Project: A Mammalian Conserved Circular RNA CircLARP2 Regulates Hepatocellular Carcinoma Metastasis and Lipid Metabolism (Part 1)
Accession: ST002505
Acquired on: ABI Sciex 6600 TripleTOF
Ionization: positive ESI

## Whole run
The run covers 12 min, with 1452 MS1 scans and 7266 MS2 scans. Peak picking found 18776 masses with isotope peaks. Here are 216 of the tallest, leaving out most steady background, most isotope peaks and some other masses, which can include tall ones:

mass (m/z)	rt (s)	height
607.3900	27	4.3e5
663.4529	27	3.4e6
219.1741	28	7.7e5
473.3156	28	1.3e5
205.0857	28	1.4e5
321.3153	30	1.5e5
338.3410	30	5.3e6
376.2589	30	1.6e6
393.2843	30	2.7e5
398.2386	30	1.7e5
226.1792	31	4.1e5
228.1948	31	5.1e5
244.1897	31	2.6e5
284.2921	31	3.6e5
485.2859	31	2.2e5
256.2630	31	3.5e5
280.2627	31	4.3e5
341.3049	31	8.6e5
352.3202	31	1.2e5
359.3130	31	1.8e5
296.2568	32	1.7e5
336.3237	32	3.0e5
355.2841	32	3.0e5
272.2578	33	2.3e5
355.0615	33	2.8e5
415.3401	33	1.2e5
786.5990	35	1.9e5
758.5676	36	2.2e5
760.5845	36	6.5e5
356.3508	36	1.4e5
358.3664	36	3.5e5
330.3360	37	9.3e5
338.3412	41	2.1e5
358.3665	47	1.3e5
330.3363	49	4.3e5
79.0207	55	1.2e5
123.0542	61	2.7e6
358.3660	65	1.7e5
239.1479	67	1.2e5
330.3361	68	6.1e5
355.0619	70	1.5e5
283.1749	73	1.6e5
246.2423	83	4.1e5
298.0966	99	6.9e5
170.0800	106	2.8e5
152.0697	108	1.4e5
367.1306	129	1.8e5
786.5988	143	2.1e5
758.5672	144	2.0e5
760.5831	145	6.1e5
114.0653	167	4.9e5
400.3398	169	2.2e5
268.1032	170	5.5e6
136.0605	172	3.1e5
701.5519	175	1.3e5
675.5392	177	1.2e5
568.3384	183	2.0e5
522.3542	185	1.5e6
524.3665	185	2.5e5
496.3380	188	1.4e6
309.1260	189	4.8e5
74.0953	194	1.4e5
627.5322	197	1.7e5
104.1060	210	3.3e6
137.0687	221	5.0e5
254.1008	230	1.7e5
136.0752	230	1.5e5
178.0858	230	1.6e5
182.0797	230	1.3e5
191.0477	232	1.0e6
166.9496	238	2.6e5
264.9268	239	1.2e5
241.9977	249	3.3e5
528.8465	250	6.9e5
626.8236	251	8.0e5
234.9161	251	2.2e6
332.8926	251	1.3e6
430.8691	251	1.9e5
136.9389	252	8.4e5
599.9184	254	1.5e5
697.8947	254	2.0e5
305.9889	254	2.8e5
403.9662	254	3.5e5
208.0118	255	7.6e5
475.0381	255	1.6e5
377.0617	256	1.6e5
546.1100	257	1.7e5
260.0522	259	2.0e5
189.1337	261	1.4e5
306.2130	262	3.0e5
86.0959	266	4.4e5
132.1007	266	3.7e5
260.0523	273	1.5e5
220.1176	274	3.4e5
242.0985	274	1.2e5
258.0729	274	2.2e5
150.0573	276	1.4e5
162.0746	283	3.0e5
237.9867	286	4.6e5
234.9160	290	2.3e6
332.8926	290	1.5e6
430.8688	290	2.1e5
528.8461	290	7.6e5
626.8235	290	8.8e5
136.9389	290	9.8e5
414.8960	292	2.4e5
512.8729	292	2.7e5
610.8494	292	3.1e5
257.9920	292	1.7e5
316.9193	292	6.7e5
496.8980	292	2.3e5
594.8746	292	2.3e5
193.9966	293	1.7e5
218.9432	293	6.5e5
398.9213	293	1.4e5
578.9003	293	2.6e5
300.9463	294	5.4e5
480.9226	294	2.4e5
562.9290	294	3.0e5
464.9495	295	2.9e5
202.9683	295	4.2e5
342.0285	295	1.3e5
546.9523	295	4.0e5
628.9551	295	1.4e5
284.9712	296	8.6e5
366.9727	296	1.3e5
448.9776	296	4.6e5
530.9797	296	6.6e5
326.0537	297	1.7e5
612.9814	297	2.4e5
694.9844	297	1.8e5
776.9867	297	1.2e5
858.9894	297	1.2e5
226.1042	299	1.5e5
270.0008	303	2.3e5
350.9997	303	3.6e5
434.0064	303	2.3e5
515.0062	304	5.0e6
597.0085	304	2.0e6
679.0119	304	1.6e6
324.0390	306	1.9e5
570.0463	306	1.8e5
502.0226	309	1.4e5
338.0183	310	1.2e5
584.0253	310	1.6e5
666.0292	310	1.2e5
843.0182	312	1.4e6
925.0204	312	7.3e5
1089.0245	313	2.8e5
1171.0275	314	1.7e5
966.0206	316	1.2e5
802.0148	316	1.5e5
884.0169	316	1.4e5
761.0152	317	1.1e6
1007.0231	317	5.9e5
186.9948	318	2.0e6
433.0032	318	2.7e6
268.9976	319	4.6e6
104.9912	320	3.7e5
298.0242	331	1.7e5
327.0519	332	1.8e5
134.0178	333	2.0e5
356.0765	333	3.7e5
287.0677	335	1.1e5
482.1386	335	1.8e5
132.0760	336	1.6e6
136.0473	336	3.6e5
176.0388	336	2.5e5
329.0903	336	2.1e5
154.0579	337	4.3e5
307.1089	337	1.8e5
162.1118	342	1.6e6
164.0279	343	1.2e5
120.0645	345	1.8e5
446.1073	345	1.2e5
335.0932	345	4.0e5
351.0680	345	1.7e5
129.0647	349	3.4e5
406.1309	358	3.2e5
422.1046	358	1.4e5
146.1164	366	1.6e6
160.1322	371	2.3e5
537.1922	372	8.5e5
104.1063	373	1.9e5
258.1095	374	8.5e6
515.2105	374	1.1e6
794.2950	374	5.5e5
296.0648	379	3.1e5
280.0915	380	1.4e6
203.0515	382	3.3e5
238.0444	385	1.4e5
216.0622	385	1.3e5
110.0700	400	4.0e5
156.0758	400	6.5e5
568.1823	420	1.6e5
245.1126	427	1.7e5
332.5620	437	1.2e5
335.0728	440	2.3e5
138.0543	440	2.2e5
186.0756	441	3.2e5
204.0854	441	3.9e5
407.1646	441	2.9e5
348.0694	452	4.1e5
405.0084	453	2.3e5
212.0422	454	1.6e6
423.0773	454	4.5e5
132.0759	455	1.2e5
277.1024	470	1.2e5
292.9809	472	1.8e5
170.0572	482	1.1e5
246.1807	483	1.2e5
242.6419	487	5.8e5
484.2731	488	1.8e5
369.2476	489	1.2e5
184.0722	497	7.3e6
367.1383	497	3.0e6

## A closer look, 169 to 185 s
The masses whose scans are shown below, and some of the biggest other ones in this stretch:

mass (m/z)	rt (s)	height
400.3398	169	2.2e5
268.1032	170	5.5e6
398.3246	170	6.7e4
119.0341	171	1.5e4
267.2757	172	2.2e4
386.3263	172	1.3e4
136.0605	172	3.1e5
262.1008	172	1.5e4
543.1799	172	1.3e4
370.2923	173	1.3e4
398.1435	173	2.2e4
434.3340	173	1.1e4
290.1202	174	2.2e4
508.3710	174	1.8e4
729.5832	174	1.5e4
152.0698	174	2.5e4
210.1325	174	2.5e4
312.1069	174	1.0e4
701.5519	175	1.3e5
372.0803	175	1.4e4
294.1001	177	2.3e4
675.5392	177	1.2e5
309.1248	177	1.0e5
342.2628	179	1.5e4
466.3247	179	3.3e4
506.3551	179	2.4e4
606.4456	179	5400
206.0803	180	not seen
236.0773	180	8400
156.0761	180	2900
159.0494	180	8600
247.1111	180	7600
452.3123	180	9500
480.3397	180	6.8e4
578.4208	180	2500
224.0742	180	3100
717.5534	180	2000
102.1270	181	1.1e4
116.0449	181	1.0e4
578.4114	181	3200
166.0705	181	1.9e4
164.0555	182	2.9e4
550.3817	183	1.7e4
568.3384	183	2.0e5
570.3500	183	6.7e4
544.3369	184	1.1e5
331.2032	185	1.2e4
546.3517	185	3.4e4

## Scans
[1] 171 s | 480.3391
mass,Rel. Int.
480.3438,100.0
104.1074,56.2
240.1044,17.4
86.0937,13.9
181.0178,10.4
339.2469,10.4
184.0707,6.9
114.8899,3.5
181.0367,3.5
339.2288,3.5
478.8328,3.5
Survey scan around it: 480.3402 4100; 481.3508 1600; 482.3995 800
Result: Tentatively the lipid LPC O-16:1 (C24H50NO6P, [M+H]+).

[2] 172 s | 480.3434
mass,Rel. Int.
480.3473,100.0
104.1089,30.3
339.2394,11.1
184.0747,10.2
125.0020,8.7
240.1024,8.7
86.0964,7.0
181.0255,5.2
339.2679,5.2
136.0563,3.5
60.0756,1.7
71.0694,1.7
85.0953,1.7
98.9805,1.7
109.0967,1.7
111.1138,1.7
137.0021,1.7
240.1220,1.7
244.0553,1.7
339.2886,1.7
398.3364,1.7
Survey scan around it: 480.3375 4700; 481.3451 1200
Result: Ion C24H51NO6P+, likely [M+H]+ of C24H50NO6P; structure open.

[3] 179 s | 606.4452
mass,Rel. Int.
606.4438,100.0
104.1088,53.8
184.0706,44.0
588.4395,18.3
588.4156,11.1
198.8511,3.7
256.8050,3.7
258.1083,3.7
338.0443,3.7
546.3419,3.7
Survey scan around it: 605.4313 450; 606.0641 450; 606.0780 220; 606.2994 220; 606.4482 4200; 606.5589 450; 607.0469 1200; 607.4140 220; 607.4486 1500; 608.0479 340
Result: Composition C32H65NO7P+; not identified further. A better scan would help confirm this.

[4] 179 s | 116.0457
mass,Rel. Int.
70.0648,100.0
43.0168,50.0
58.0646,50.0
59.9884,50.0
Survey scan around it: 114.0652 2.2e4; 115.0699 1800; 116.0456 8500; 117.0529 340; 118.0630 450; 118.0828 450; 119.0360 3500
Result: Tentative composition C3H6N3O2+. May be an in-source fragment. Some main peaks are unassigned, so the spectrum may be mixed.

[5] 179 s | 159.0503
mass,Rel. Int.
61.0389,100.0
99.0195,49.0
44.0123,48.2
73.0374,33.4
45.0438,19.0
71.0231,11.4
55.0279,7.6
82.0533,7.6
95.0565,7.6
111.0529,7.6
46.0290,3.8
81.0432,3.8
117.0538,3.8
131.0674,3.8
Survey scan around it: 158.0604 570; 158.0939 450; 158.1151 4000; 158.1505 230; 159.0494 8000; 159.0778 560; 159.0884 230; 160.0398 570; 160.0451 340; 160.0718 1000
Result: [M+H]+ of C4H6N4O3. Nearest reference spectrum Allantoin, NC(=O)NC1NC(=O)NC1=O; the fit is partial, so an isomer is as likely.
Assigned peaks:
44.0123 = CH2NO+
71.0231 = C2H3N2O+ (loss of C2H4N2O2)
99.0195 = C3H3N2O2+ (loss of CH4N2O)

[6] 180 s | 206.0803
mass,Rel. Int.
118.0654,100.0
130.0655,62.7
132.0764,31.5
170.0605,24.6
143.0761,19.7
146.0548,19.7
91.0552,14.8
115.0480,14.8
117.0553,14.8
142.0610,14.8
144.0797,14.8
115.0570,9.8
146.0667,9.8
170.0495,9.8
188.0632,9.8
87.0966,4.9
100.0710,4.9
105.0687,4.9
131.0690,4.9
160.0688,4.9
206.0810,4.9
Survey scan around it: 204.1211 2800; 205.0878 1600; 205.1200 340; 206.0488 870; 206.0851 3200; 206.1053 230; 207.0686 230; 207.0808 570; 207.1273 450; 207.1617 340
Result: [M+H]+ of C11H11NO3. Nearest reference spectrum Indolelactic acid, O=C(O)C(O)Cc1c[nH]c2ccccc12; the fit is partial, so an isomer is as likely.
Assigned peaks:
117.0553 = C5H9O3+ (loss of C6H3N)
118.0654 = C8H8N+ (loss of C3H4O3)
130.0655 = C9H8N+ (loss of C2H4O3)
144.0797 = C10H10N+ (loss of CH2O3)
170.0605 = C11H8NO+ (loss of 2 H2O)
206.0810 = C11H12NO3+ precursor

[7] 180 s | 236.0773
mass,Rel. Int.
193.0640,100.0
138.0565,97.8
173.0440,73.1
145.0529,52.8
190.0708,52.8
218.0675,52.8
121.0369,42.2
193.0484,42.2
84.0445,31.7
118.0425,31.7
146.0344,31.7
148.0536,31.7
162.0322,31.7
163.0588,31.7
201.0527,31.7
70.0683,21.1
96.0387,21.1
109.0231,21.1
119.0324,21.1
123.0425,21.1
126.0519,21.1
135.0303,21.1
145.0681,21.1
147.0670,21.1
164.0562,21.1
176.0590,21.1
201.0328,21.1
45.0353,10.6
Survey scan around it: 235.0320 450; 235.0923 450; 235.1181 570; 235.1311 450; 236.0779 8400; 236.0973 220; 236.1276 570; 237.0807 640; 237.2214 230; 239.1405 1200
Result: Tentative composition C9H10N5O3+.

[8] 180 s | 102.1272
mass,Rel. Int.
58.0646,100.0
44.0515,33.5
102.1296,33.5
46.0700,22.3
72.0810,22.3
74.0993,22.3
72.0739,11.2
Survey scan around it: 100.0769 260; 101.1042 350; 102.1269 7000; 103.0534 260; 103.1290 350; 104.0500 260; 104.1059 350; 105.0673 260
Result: Ion C6H16N+, likely [M+H]+ of C6H15N; structure open. (p = 0.71). Class: Organonitrogen compounds. A better scan would help confirm this.
Assigned peaks:
58.0646 = C3H8N+ (loss of C3H8)
72.0810 = C4H10N+ (loss of C2H6)

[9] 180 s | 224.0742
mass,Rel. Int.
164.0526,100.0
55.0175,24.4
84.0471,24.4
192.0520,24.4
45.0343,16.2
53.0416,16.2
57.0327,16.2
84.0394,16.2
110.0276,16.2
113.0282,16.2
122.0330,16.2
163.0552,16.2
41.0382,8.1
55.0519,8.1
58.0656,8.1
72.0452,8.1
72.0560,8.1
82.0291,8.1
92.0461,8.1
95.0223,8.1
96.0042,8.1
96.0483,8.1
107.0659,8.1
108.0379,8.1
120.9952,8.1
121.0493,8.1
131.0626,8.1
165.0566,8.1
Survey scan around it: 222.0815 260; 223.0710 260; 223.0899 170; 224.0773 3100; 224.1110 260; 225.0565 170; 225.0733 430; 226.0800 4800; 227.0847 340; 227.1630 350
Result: Losses from the precursor: C2H4O2 to 164.0526. Low-mass fragments fit 82.0291 C4H4NO+, 72.0452 C3H6NO+, 58.0656 C3H8N+, 57.0327 C3H5O+, 55.0175 C3H3O+, 45.0343 C2H5O+, 41.0382 C3H5+. Ranked ion formulas (unconfirmed): C11H14NO2S+, score 0.45. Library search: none.

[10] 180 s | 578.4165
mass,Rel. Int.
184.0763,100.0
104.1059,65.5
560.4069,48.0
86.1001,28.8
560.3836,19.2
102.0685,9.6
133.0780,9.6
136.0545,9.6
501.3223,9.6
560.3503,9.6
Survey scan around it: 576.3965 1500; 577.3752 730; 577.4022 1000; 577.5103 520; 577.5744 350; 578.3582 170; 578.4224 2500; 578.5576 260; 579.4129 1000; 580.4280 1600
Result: Lipid LPC 22:1 (C30H60NO7P, [M+H]+); chains and positions are not fixed. (p = 0.91).
Assigned peaks:
104.1059 = C5H14NO+
184.0763 = C12H10NO+
560.4069 = C30H59NO6P+ (loss of H2O)

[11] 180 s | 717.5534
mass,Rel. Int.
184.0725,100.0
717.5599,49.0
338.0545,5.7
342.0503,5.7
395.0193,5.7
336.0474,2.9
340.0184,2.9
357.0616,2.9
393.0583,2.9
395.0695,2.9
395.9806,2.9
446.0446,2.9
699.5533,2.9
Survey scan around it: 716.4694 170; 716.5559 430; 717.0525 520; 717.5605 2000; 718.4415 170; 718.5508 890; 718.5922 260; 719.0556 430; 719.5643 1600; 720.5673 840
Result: Probably SM 34:2;O3, C39H77N2O7P, as [M+H]+. A better scan would help confirm this. (p = 0.79).
Assigned peaks:
184.0725 = C5H15NO4P+
717.5599 = C39H78N2O7P+ precursor

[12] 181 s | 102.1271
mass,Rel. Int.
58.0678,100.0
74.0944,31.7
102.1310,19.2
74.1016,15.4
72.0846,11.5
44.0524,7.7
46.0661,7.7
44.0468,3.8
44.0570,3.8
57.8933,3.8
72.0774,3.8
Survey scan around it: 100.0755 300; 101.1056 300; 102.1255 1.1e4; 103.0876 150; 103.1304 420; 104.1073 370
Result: Composition C6H16N+; not identified further. A better scan would help confirm this. Some main peaks are unassigned, so the spectrum may be mixed.

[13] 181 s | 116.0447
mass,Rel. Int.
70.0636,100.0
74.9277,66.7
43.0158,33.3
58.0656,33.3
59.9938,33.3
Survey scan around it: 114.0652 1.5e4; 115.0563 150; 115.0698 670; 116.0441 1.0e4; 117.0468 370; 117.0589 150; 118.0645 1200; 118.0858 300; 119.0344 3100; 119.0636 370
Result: Tentative composition C3H6N3O2+. May be an in-source fragment. Some main peaks are unassigned, so the spectrum may be mixed.

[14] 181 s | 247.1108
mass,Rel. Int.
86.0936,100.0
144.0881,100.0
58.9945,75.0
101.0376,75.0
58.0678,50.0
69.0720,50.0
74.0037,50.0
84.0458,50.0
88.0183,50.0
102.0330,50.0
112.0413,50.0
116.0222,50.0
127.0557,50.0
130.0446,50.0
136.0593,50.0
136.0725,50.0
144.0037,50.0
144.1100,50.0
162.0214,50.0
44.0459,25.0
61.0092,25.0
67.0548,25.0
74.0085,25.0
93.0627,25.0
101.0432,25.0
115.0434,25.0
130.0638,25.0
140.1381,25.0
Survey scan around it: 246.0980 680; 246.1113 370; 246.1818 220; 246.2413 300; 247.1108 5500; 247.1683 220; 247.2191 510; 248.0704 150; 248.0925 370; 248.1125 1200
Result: Low-mass fragments fit 84.0458 C4H6NO+, 67.0548 C5H7+. Often a marker: 84.0458 (glutamate or glutamine fragment); isomers are possible. No confident formula. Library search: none.

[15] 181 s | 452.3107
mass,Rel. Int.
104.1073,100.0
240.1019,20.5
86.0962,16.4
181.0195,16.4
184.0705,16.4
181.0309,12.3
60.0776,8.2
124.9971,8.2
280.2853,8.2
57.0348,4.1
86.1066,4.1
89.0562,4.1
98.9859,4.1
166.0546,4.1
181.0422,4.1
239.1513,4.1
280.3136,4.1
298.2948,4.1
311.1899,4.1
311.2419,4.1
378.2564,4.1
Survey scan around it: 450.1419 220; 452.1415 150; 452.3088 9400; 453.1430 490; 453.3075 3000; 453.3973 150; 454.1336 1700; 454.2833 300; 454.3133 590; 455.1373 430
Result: Low-mass fragments fit 104.1073 C5H14NO+, 86.0962 C5H12N+. Often a marker: 104.1073 (choline); isomers are possible. No confident formula. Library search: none.

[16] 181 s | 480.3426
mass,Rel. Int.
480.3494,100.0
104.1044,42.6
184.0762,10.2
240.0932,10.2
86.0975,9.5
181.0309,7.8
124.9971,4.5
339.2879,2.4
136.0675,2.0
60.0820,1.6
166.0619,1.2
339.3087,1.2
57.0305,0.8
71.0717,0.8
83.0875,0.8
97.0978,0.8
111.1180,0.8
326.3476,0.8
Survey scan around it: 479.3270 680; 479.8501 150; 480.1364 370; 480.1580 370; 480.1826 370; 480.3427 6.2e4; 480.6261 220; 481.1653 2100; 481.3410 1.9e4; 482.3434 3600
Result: Composition C24H51NO6P+; not identified further. A better scan would help confirm this.

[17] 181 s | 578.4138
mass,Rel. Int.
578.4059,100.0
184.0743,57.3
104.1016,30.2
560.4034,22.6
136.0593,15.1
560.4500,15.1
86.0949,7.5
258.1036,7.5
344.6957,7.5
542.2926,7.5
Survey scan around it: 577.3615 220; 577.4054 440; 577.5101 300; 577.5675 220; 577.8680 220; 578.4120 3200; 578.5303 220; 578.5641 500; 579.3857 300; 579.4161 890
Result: Losses from the precursor: H2O to 560.4034. Low-mass fragments fit 86.0949 C5H12N+. No confident formula. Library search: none.

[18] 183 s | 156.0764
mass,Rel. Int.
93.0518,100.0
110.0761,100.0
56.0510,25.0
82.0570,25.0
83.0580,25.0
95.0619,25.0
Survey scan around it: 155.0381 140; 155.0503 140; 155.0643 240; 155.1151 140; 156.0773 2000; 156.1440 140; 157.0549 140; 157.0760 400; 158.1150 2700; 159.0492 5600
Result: Tentative composition C6H10N3O2+. The call may need more than this one scan. Some main peaks are unassigned, so the spectrum may be mixed.

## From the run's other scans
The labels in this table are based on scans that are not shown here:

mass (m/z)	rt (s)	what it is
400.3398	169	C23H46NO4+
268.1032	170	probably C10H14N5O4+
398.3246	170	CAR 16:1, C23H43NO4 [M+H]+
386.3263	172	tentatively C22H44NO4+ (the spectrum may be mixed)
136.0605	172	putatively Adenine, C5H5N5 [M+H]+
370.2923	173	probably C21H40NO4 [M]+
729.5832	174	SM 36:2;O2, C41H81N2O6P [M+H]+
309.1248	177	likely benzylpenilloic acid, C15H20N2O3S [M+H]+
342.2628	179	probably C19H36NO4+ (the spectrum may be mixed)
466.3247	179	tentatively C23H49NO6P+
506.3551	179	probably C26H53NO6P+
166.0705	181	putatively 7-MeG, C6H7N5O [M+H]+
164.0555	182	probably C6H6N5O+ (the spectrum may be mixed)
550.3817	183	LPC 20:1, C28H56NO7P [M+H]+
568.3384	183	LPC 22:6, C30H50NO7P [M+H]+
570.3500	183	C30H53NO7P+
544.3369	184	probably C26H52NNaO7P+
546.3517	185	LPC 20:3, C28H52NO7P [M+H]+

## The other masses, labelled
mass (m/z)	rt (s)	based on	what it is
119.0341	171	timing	probably [M+H-NH3]+ of the molecule that gives 136.0605 (putatively Adenine)
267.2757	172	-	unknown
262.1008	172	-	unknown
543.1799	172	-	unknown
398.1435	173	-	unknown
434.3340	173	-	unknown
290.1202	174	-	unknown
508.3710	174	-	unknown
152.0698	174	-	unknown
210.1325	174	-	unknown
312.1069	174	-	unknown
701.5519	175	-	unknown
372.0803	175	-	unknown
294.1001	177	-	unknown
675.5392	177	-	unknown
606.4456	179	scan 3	probably C32H65NO7P+
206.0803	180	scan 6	tentatively Indolelactic acid or an isomer, C11H11NO3 [M+H]+ (not in the survey scan, so doubtful)
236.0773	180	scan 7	tentatively C9H10N5O3+
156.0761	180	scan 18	tentatively C6H10N3O2+ (the spectrum may be mixed)
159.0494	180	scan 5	tentatively Allantoin or an isomer, C4H6N4O3 [M+H]+
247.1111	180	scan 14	unknown
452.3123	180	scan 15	unknown
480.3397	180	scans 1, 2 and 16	tentatively LPC O-16:1, C24H50NO6P [M+H]+
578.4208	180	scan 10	LPC 22:1, C30H60NO7P [M+H]+
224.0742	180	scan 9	unknown
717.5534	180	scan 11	likely SM 34:2;O3, C39H77N2O7P [M+H]+
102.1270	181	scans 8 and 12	probably C6H15N [M+H]+
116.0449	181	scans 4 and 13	tentatively C3H6N3O2+ (the spectrum may be mixed)
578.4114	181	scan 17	unknown
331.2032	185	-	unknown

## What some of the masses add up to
- At 172 s, 2 masses probably come from one molecule, putatively Adenine (C5H5N5): 136.0605 [M+H]+ and 119.0341 [M+H-NH3]+.